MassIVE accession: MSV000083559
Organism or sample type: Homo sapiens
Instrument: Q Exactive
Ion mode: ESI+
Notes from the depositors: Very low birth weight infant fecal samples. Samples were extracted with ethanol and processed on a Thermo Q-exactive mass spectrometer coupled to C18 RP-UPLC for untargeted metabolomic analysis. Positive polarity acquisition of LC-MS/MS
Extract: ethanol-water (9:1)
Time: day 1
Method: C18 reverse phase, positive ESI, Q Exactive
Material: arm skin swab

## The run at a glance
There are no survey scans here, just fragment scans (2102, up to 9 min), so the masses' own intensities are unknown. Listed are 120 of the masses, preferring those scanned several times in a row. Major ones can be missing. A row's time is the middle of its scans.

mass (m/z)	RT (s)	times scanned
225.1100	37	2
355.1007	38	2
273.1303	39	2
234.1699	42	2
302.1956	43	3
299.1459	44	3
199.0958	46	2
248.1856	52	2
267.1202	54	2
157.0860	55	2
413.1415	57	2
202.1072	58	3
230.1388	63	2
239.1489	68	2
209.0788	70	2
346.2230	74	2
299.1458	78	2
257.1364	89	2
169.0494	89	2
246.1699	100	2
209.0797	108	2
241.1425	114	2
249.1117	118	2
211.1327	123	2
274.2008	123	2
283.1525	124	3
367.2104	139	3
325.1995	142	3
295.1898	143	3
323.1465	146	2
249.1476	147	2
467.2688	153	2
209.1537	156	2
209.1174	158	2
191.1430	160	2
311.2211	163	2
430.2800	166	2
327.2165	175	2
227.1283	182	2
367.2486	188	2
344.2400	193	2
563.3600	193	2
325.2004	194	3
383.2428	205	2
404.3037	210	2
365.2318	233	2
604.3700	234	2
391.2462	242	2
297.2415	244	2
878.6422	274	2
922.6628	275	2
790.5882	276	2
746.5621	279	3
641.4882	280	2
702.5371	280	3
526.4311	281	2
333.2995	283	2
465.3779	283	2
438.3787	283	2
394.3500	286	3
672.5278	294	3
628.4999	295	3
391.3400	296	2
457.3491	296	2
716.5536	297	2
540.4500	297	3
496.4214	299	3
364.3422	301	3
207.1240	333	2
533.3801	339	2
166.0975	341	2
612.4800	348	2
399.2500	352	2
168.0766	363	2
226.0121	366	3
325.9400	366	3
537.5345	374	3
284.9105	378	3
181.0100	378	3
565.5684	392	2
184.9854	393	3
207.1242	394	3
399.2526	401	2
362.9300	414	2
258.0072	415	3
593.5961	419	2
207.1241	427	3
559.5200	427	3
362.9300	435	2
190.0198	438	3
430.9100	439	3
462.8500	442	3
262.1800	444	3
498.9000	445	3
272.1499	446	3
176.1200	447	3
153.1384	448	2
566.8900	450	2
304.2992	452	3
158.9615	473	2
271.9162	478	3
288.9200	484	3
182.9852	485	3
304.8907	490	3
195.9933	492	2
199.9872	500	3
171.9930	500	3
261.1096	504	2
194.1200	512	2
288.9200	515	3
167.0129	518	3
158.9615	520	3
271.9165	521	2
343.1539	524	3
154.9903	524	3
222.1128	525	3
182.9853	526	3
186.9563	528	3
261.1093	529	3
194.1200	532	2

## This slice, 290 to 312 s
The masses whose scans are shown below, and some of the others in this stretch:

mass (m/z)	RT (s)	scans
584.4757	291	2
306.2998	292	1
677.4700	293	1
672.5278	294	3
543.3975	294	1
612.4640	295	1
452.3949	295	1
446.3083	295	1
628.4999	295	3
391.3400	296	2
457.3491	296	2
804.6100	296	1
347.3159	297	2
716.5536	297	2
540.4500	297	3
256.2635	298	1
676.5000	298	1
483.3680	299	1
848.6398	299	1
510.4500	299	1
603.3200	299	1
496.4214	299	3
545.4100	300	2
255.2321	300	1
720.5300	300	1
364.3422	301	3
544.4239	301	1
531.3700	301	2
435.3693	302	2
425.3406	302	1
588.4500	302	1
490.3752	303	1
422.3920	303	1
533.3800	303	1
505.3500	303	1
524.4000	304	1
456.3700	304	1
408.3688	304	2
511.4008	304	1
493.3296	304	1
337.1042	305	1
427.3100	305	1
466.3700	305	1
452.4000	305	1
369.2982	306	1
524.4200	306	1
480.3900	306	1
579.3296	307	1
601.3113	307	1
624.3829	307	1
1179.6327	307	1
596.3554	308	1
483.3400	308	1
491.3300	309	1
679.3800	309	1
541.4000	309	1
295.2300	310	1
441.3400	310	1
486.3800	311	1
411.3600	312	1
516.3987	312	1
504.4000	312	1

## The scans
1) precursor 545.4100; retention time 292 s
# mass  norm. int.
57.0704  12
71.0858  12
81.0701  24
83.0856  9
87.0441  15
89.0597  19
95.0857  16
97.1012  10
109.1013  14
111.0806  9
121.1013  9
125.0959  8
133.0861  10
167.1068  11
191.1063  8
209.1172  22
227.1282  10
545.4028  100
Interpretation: Fragments with one fitting formula: 109.1013 C8H13+, 97.1012 C7H13+, 95.0857 C7H11+, 89.0597 C4H9O2+, 87.0441 C4H7O2+, 83.0856 C6H11+, 81.0701 C6H9+, 71.0858 C5H11+, 57.0704 C4H9+. Formula: undetermined. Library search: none.

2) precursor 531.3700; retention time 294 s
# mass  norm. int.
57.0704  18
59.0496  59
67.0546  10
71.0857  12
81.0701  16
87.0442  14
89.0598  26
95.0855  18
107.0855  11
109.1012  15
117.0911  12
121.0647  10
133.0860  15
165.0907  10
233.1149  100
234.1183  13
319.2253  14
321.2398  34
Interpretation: Fragments with one fitting formula: 109.1012 C8H13+, 107.0855 C8H11+, 95.0855 C7H11+, 89.0598 C4H9O2+, 87.0442 C4H7O2+, 81.0701 C6H9+, 71.0857 C5H11+, 67.0546 C5H7+, 59.0496 C3H7O+, 57.0704 C4H9+. Formula: undetermined. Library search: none.

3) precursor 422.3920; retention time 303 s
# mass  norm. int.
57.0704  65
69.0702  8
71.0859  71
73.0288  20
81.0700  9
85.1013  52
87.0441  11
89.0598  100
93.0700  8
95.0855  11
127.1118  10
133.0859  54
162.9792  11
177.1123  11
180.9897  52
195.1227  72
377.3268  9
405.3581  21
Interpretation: Fragments with one fitting formula: 95.0855 C7H11+, 93.0700 C7H9+, 89.0598 C4H9O2+, 87.0441 C4H7O2+, 85.1013 C6H13+, 81.0700 C6H9+, 73.0288 C3H5O2+, 71.0859 C5H11+, 69.0702 C5H9+, 57.0704 C4H9+. Formula: undetermined. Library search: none.

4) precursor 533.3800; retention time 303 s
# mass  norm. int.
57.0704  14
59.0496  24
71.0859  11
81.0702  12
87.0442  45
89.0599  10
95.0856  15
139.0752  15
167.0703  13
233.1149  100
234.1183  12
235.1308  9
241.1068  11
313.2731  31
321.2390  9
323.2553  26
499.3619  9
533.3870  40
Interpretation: Best ion formula, uncertain: C30H54NaO6+.
Peak formulas, by exact mass: 533.3870 C30H54NaO6+ precursor; 323.2553 C18H36NaO3+; 321.2390 C18H34NaO3+; 313.2731 C19H37O3+; 241.1068 C12H17O5+; 235.1308 C12H20NaO3+; 233.1149 C12H18NaO3+; 167.0703 C9H11O3+; 139.0752 C8H11O2+; 95.0856 C7H11+; 87.0442 C4H7O2+; 81.0702 C6H9+; 71.0859 C5H11+; 59.0496 C3H7O+; 57.0704 C4H9+

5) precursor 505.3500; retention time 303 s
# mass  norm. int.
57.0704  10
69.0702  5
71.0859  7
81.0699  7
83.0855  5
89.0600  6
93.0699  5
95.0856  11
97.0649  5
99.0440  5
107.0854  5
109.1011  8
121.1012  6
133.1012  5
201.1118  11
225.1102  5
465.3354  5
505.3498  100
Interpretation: Best ion formula, uncertain: C28H50NaO6+.
Peak formulas, by exact mass: 505.3498 C28H50NaO6+ precursor; 225.1102 C10H18NaO4+; 201.1118 C10H17O4+; 133.1012 C10H13+; 109.1011 C8H13+; 107.0854 C8H11+; 99.0440 C5H7O2+; 97.0649 C6H9O+; 95.0856 C7H11+; 93.0699 C7H9+; 83.0855 C6H11+; 81.0699 C6H9+; 71.0859 C5H11+; 69.0702 C5H9+; 57.0704 C4H9+

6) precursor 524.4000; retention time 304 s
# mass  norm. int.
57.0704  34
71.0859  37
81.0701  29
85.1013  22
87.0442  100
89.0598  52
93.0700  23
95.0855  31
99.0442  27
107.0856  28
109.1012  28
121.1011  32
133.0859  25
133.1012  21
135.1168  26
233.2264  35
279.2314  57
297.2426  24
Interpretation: Fragments with one fitting formula: 135.1168 C10H15+, 133.1012 C10H13+, 109.1012 C8H13+, 107.0856 C8H11+, 95.0855 C7H11+, 93.0700 C7H9+, 89.0598 C4H9O2+, 87.0442 C4H7O2+, 85.1013 C6H13+, 81.0701 C6H9+, 71.0859 C5H11+, 57.0704 C4H9+. Formula: undetermined. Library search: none.

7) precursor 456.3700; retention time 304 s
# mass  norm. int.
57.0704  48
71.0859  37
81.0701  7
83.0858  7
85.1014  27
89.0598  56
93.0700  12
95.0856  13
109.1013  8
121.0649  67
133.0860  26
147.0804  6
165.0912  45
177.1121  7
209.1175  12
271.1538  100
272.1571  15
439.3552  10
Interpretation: Fragments with one fitting formula: 109.1013 C8H13+, 95.0856 C7H11+, 93.0700 C7H9+, 89.0598 C4H9O2+, 85.1014 C6H13+, 83.0858 C6H11+, 81.0701 C6H9+, 71.0859 C5H11+, 57.0704 C4H9+. Formula: undetermined. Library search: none.

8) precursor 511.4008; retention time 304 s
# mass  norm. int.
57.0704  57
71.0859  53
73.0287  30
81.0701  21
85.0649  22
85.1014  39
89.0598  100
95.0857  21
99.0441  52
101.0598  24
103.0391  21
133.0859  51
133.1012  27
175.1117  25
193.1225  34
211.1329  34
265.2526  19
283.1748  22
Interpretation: Ranked ion formulas (unconfirmed): C30H55O6+, score 0.51. The first would be C30H54O6 as [M+H]+. Assuming C30H55O6+: fragments: 265.2526 C18H33O+, 211.1329 C12H19O3+, 193.1225 C12H17O2+, 175.1117 C12H15O+, 133.1012 C10H13+, 103.0391 C4H7O3+, 101.0598 C5H9O2+, 99.0441 C5H7O2+, 95.0857 C7H11+, 85.1014 C6H13+, 85.0649 C5H9O+, 81.0701 C6H9+, 73.0287 C3H5O2+, 71.0859 C5H11+, 57.0704 C4H9+. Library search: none.

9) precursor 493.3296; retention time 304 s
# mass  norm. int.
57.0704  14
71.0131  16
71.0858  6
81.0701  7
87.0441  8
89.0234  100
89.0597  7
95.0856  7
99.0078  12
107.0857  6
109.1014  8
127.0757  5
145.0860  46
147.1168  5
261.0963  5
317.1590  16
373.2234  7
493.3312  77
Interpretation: Best ion formula, uncertain: C30H46NaO4+. This scan alone may not settle the call.
Peak formulas, by exact mass: 493.3312 C30H46NaO4+ precursor; 147.1168 C11H15+; 145.0860 C7H13O3+; 127.0757 C7H11O2+; 109.1014 C8H13+; 107.0857 C8H11+; 99.0078 C4H3O3+; 95.0856 C7H11+; 89.0234 C3H5O3+; 87.0441 C4H7O2+; 81.0701 C6H9+; 71.0858 C5H11+; 71.0131 C3H3O2+; 57.0704 C4H9+
Candidates for C30H46O4 [M+Na]+, with the chance of each: enoxolone, CC1(C(=O)O)CCC2(C)CCC3(C)C(=CC(=O)C4C5(C)CCC(O)C(C)(C)C5CCC43C)C2C1: 15%; other: 85%

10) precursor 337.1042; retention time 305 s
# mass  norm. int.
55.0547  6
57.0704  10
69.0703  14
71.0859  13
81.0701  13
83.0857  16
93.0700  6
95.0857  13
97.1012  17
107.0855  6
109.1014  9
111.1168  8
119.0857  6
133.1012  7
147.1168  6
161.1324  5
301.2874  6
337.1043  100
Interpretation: Likely formula C18H18O5 ([M+Na]+, ion C18H18NaO5+).
Peak formulas, by exact mass: 337.1043 C18H18NaO5+ precursor; 147.1168 C11H15+ (C7H3NaO5 lost); 133.1012 C10H13+; 119.0857 C9H11+; 109.1014 C8H13+; 107.0855 C8H11+; 97.1012 C7H13+; 95.0857 C7H11+; 93.0700 C7H9+; 83.0857 C6H11+; 81.0701 C6H9+; 71.0859 C5H11+; 69.0703 C5H9+; 57.0704 C4H9+; 55.0547 C4H7+

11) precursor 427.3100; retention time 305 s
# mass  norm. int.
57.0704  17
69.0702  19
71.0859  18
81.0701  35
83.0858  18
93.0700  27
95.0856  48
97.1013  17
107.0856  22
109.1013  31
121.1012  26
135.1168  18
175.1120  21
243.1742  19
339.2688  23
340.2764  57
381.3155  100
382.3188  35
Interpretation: Fragments with one fitting formula: 135.1168 C10H15+, 109.1013 C8H13+, 107.0856 C8H11+, 97.1013 C7H13+, 95.0856 C7H11+, 93.0700 C7H9+, 83.0858 C6H11+, 81.0701 C6H9+, 71.0859 C5H11+, 69.0702 C5H9+, 57.0704 C4H9+. Formula: undetermined. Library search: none.

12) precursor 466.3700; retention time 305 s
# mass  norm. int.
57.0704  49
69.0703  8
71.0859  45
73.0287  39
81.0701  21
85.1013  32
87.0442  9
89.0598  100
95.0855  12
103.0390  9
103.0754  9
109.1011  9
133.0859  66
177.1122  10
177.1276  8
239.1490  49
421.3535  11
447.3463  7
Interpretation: Likely formula C24H48O7 ([M+NH4]+, ion C24H52NO7+). This scan alone may not settle the call.
Peak formulas, by exact mass: 421.3535 C23H49O6+ (CH3NO lost); 239.1490 C10H23O6+; 177.1276 C12H17O+; 109.1011 C8H13+; 103.0754 C5H11O2+; 103.0390 C4H7O3+; 95.0855 C7H11+; 87.0442 C4H7O2+; 85.1013 C6H13+; 81.0701 C6H9+; 73.0287 C3H5O2+; 71.0859 C5H11+; 69.0703 C5H9+; 57.0704 C4H9+
Candidates for C24H48O7 [M+NH4]+, with the chance of each: CCCCCCCCCCCCCC(=O)OCCOCCOCCOCCOCCO: 28%; other: 72%

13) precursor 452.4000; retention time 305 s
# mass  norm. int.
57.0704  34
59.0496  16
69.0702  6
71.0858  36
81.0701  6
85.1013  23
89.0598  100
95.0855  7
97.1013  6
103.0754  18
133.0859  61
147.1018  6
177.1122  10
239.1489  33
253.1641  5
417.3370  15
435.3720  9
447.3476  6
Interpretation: Fragments with one fitting formula: 97.1013 C7H13+, 95.0855 C7H11+, 89.0598 C4H9O2+, 85.1013 C6H13+, 81.0701 C6H9+, 71.0858 C5H11+, 69.0702 C5H9+, 59.0496 C3H7O+, 57.0704 C4H9+. Formula: undetermined. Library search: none.

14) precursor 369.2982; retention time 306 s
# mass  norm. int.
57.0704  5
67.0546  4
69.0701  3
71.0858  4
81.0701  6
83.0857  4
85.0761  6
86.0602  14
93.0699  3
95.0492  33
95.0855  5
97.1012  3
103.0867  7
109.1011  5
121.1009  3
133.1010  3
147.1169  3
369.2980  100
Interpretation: Best ion formula, uncertain: C22H41O4+. This scan alone may not settle the call.
Peak formulas, by exact mass: 369.2980 C22H41O4+ precursor; 147.1169 C11H15+; 133.1010 C10H13+; 109.1011 C8H13+; 97.1012 C7H13+; 95.0855 C7H11+; 95.0492 C6H7O+; 93.0699 C7H9+; 83.0857 C6H11+; 81.0701 C6H9+; 71.0858 C5H11+; 69.0701 C5H9+; 67.0546 C5H7+; 57.0704 C4H9+
Candidates, with the chance of each: 9,10,12,13-tetrahydroxydocosanoic acid, CCCCCCCCCC(O)C(O)CC(O)C(O)CCCCCCCC(=O)O as [M+H-2H2O]+: 13%; CCCCCC1OC1CC1OC1CCCCCCCCCC(=O)OCC as [M+H]+: 3%; 3-[1-(5-carboxypentyl)cyclopropyl]-2-methyldodecanoic acid, CCCCCCCCCC(C(C)C(=O)O)C1(CCCCCC(=O)O)CC1 as [M+H]+: 3%; other: 81%

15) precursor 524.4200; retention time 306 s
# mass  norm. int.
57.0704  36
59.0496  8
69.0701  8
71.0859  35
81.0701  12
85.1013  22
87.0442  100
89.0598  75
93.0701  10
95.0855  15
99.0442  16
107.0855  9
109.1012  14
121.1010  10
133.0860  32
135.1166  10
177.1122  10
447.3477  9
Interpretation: Fragments with one fitting formula: 135.1166 C10H15+, 109.1012 C8H13+, 107.0855 C8H11+, 95.0855 C7H11+, 93.0701 C7H9+, 89.0598 C4H9O2+, 87.0442 C4H7O2+, 85.1013 C6H13+, 81.0701 C6H9+, 71.0859 C5H11+, 69.0701 C5H9+, 59.0496 C3H7O+, 57.0704 C4H9+. Formula: undetermined. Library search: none.

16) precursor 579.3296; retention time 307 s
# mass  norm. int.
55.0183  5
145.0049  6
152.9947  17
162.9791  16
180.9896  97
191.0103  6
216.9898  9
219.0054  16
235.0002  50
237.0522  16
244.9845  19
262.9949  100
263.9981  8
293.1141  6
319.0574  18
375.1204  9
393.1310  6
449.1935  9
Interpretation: Best ion formula, uncertain: C28H52O10P+.
Peak formulas, by exact mass: 449.1935 C20H34O9P+ (C8H18O lost); 393.1310 C16H26O9P+ (C12H26O lost); 293.1141 C12H22O6P+; 262.9949 C8H8O8P+; 244.9845 C8H6O7P+; 237.0522 C8H14O6P+; 235.0002 C7H8O7P+; 219.0054 C7H8O6P+; 216.9898 C7H6O6P+; 191.0103 C6H8O5P+; 180.9896 C4H6O6P+; 162.9791 C4H4O5P+; 152.9947 C3H6O5P+; 145.0049 C5H6O3P+; 55.0183 C3H3O+

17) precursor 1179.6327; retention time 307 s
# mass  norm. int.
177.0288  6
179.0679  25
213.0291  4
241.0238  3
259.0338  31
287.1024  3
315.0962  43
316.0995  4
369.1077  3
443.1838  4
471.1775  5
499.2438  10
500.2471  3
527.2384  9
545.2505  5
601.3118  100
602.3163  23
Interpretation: Best ion formula, uncertain: C56H102NaO20P2+. This ion alone may not settle the call. Some main peaks are unassigned, so the spectrum may be mixed.

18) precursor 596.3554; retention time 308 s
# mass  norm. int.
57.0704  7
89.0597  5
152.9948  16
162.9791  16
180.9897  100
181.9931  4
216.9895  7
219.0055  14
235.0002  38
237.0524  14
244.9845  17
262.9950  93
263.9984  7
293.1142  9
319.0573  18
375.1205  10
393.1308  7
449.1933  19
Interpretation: Likely formula C28H51O10P ([M+NH4]+, ion C28H55NO10P+).
Peak formulas, by exact mass: 319.0573 C12H16O8P+; 293.1142 C12H22O6P+; 262.9950 C8H8O8P+; 244.9845 C8H6O7P+; 237.0524 C8H14O6P+; 235.0002 C7H8O7P+; 219.0055 C7H8O6P+; 216.9895 C7H6O6P+; 180.9897 C4H6O6P+; 162.9791 C4H4O5P+; 152.9948 C3H6O5P+; 89.0597 C4H9O2+; 57.0704 C4H9+
Candidates for C28H51O10P [M+NH4]+, with the chance of each: CCCCOC(=O)CC(C(=O)OCCCC)P(=O)(OCCCC)C(CC(=O)OCCCC)C(=O)OCCCC (in silico): 16%; other: 84%

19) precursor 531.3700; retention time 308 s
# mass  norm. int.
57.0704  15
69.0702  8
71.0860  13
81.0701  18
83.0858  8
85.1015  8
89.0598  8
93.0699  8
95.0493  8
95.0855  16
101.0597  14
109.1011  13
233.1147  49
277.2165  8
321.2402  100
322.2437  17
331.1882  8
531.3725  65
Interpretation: Fragments with one fitting formula: 109.1011 C8H13+, 95.0855 C7H11+, 93.0699 C7H9+, 89.0598 C4H9O2+, 85.1015 C6H13+, 83.0858 C6H11+, 81.0701 C6H9+, 71.0860 C5H11+, 69.0702 C5H9+, 57.0704 C4H9+. Formula: undetermined. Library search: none.

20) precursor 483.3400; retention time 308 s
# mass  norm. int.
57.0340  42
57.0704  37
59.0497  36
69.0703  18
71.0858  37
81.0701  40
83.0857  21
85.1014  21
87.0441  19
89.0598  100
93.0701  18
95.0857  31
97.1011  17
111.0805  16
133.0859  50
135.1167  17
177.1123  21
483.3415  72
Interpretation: Fragments with one fitting formula: 135.1167 C10H15+, 97.1011 C7H13+, 95.0857 C7H11+, 93.0701 C7H9+, 89.0598 C4H9O2+, 87.0441 C4H7O2+, 85.1014 C6H13+, 83.0857 C6H11+, 81.0701 C6H9+, 71.0858 C5H11+, 69.0703 C5H9+, 59.0497 C3H7O+, 57.0704 C4H9+, 57.0340 C3H5O+. Formula: undetermined. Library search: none.

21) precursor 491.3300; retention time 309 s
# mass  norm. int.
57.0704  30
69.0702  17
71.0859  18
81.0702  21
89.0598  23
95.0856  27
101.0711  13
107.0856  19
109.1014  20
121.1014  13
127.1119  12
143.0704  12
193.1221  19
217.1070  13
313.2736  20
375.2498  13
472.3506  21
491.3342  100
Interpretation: Fragments with one fitting formula: 109.1014 C8H13+, 107.0856 C8H11+, 101.0711 C4H9N2O+, 95.0856 C7H11+, 89.0598 C4H9O2+, 81.0702 C6H9+, 71.0859 C5H11+, 69.0702 C5H9+, 57.0704 C4H9+. Formula: undetermined. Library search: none.

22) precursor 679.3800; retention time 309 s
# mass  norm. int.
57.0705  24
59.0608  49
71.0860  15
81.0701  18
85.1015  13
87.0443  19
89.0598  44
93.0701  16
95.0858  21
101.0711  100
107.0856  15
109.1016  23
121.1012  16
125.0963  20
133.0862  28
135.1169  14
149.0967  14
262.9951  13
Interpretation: Fragments with one fitting formula: 149.0967 C10H13O+, 135.1169 C10H15+, 109.1016 C8H13+, 107.0856 C8H11+, 101.0711 C4H9N2O+, 95.0858 C7H11+, 93.0701 C7H9+, 89.0598 C4H9O2+, 87.0443 C4H7O2+, 85.1015 C6H13+, 81.0701 C6H9+, 71.0860 C5H11+, 59.0608 C2H7N2+, 57.0705 C4H9+. Formula: undetermined. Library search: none.

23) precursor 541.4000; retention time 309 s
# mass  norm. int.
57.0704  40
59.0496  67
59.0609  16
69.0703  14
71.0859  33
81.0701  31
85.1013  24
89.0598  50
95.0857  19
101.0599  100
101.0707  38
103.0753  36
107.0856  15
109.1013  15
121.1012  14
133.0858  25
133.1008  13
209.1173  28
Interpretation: Fragments with one fitting formula: 133.1008 C10H13+, 109.1013 C8H13+, 107.0856 C8H11+, 101.0707 C4H9N2O+, 95.0857 C7H11+, 89.0598 C4H9O2+, 85.1013 C6H13+, 81.0701 C6H9+, 71.0859 C5H11+, 69.0703 C5H9+, 59.0609 C2H7N2+, 59.0496 C3H7O+, 57.0704 C4H9+. Formula: undetermined. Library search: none.

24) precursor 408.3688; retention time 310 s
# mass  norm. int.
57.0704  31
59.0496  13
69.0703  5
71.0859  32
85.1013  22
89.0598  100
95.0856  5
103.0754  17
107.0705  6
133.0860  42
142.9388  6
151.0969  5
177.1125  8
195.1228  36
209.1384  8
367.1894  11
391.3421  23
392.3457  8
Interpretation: Tentatively 2-[2-[2-(2-tetradecoxyethoxy)ethoxy]ethoxy]ethanol, CCCCCCCCCCCCCCOCCOCCOCCOCCO or a related isomer (C22H46O5, [M+NH4]+). Likely class: Organooxygen compounds.
Peak formulas, by exact mass: 391.3421 C22H47O5+ (NH3 lost); 209.1384 C9H21O5+ (C13H29N lost); 195.1228 C8H19O5+; 151.0969 C6H15O4+; 107.0705 C4H11O3+; 103.0754 C5H11O2+; 95.0856 C7H11+; 85.1013 C6H13+; 71.0859 C5H11+; 69.0703 C5H9+; 59.0496 C3H7O+; 57.0704 C4H9+

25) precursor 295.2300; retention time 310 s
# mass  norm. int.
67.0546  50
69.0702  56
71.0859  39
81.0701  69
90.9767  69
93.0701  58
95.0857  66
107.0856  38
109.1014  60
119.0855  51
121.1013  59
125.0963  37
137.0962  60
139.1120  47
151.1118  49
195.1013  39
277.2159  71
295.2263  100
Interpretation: Fragments with one fitting formula: 95.0857 C7H11+, 93.0701 C7H9+, 81.0701 C6H9+, 71.0859 C5H11+, 69.0702 C5H9+, 67.0546 C5H7+. Formula: undetermined. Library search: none.

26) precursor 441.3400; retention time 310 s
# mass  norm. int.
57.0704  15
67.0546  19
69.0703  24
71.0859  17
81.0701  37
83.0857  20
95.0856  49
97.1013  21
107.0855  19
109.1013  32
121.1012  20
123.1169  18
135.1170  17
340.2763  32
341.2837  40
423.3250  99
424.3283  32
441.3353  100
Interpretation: Fragments with one fitting formula: 135.1170 C10H15+, 123.1169 C9H15+, 109.1013 C8H13+, 107.0855 C8H11+, 97.1013 C7H13+, 95.0856 C7H11+, 83.0857 C6H11+, 81.0701 C6H9+, 71.0859 C5H11+, 69.0703 C5H9+, 67.0546 C5H7+, 57.0704 C4H9+. Formula: undetermined. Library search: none.

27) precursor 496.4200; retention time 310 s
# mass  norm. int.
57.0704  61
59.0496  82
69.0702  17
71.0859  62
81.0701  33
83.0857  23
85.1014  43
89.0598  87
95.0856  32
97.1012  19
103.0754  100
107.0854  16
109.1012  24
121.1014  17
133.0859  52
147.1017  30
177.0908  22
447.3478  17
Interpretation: Best ion formula, uncertain: C26H58NO7+.
Peak formulas, by exact mass: 177.0908 C11H13O2+; 147.1017 C7H15O3+; 109.1012 C8H13+; 107.0854 C8H11+; 103.0754 C5H11O2+; 97.1012 C7H13+; 95.0856 C7H11+; 85.1014 C6H13+; 83.0857 C6H11+; 81.0701 C6H9+; 71.0859 C5H11+; 69.0702 C5H9+; 59.0496 C3H7O+; 57.0704 C4H9+
Candidates for C26H54O7 [M+NH4]+, with the chance of each: CCCCCCCCCCCCCOCCOCCOCCOCCOCCOCCOC: 22%; 3,6,9,12,15,18-Hexaoxadotriacontan-1-ol, CCCCCCCCCCCCCCOCCOCCOCCOCCOCCOCCO: 4%; other: 74%

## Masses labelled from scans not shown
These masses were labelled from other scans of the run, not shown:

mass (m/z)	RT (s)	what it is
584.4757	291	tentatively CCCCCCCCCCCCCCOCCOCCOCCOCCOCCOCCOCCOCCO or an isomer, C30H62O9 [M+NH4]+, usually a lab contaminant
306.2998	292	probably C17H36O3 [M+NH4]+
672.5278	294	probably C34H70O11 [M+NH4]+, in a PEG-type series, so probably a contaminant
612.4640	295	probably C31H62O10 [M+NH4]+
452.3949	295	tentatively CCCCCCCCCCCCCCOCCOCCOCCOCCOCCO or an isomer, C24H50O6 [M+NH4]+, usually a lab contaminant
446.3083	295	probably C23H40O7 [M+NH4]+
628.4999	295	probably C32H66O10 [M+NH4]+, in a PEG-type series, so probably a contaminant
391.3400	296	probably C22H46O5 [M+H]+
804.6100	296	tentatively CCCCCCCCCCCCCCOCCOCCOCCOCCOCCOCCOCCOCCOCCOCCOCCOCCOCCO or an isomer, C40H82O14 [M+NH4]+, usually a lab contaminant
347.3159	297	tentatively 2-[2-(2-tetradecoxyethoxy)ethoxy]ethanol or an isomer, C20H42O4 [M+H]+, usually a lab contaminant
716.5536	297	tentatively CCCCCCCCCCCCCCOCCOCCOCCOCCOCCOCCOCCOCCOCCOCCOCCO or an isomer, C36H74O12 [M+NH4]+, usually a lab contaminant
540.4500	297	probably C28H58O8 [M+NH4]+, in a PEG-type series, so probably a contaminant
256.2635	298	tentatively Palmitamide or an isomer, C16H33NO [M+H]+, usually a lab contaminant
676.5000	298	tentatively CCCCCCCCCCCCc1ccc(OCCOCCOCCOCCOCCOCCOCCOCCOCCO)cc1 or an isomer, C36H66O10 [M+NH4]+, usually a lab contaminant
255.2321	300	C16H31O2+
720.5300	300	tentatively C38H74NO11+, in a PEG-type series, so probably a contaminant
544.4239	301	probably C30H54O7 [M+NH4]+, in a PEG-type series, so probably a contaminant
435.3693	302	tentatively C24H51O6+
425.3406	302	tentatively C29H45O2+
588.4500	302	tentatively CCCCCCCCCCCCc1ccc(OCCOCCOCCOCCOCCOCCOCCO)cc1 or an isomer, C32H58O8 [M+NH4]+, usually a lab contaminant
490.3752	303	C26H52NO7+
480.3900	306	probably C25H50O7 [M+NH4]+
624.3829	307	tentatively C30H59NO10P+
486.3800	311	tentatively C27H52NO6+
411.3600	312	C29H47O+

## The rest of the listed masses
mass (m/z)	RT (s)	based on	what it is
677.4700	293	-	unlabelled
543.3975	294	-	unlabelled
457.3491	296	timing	probably [M+Na]+ of the molecule that gives 452.3949 (tentatively CCCCCCCCCCCCCCOCCOCCOCCOCCOCCO or an isomer), usually a lab contaminant
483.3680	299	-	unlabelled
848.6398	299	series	probably an ethoxylated polymer, one of a series 44.026 Da apart in neutral mass
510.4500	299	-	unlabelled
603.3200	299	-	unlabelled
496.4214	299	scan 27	tentatively C26H58NO7+, in a PEG-type series, so probably a contaminant
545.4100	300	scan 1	unlabelled
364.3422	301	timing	probably [M+NH4]+ of the molecule that gives 347.3159 (tentatively 2-[2-(2-tetradecoxyethoxy)ethoxy]ethanol or an isomer), usually a lab contaminant
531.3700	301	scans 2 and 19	unlabelled
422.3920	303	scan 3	unlabelled
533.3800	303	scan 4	tentatively C30H54NaO6+
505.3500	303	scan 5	tentatively C28H50NaO6+
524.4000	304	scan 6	unlabelled
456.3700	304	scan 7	unlabelled
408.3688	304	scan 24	tentatively 2-[2-[2-(2-tetradecoxyethoxy)ethoxy]ethoxy]ethanol or an isomer, C22H46O5 [M+NH4]+, usually a lab contaminant
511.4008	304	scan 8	unlabelled
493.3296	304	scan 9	tentatively C30H46NaO4+
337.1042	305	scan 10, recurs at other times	probably C18H18O5 [M+Na]+ (perhaps background, or a peak's tail)
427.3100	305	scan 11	unlabelled
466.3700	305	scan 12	probably C24H48O7 [M+NH4]+
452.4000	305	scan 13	unlabelled
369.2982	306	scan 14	tentatively C22H41O4+
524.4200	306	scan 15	unlabelled
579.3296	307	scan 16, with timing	probably [M+H]+ of the molecule that gives 596.3554 (C28H51O10P)
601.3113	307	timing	probably [M+Na]+ of the molecule that gives 596.3554 (C28H51O10P)
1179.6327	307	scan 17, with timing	probably [2M+Na]+ of the molecule that gives 596.3554 (C28H51O10P)
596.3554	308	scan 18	probably C28H51O10P [M+NH4]+
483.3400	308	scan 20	unlabelled
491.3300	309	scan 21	unlabelled
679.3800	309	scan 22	unlabelled
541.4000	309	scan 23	unlabelled
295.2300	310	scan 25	unlabelled
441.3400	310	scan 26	unlabelled
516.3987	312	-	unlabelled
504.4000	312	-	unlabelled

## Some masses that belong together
- At 295 s, 2 masses probably come from one molecule, tentatively CCCCCCCCCCCCCCOCCOCCOCCOCCOCCO or an isomer (C24H50O6), usually a lab contaminant: 452.3949 [M+NH4]+ and 457.3491 [M+Na]+.
- At 297 s, 2 masses probably come from one molecule, tentatively 2-[2-(2-tetradecoxyethoxy)ethoxy]ethanol or an isomer (C20H42O4), usually a lab contaminant: 347.3159 [M+H]+ and 364.3422 [M+NH4]+.
- At 308 s, 4 masses probably come from one molecule, C28H51O10P: 596.3554 [M+NH4]+, 579.3296 [M+H]+, 601.3113 [M+Na]+ and 1179.6327 [2M+Na]+.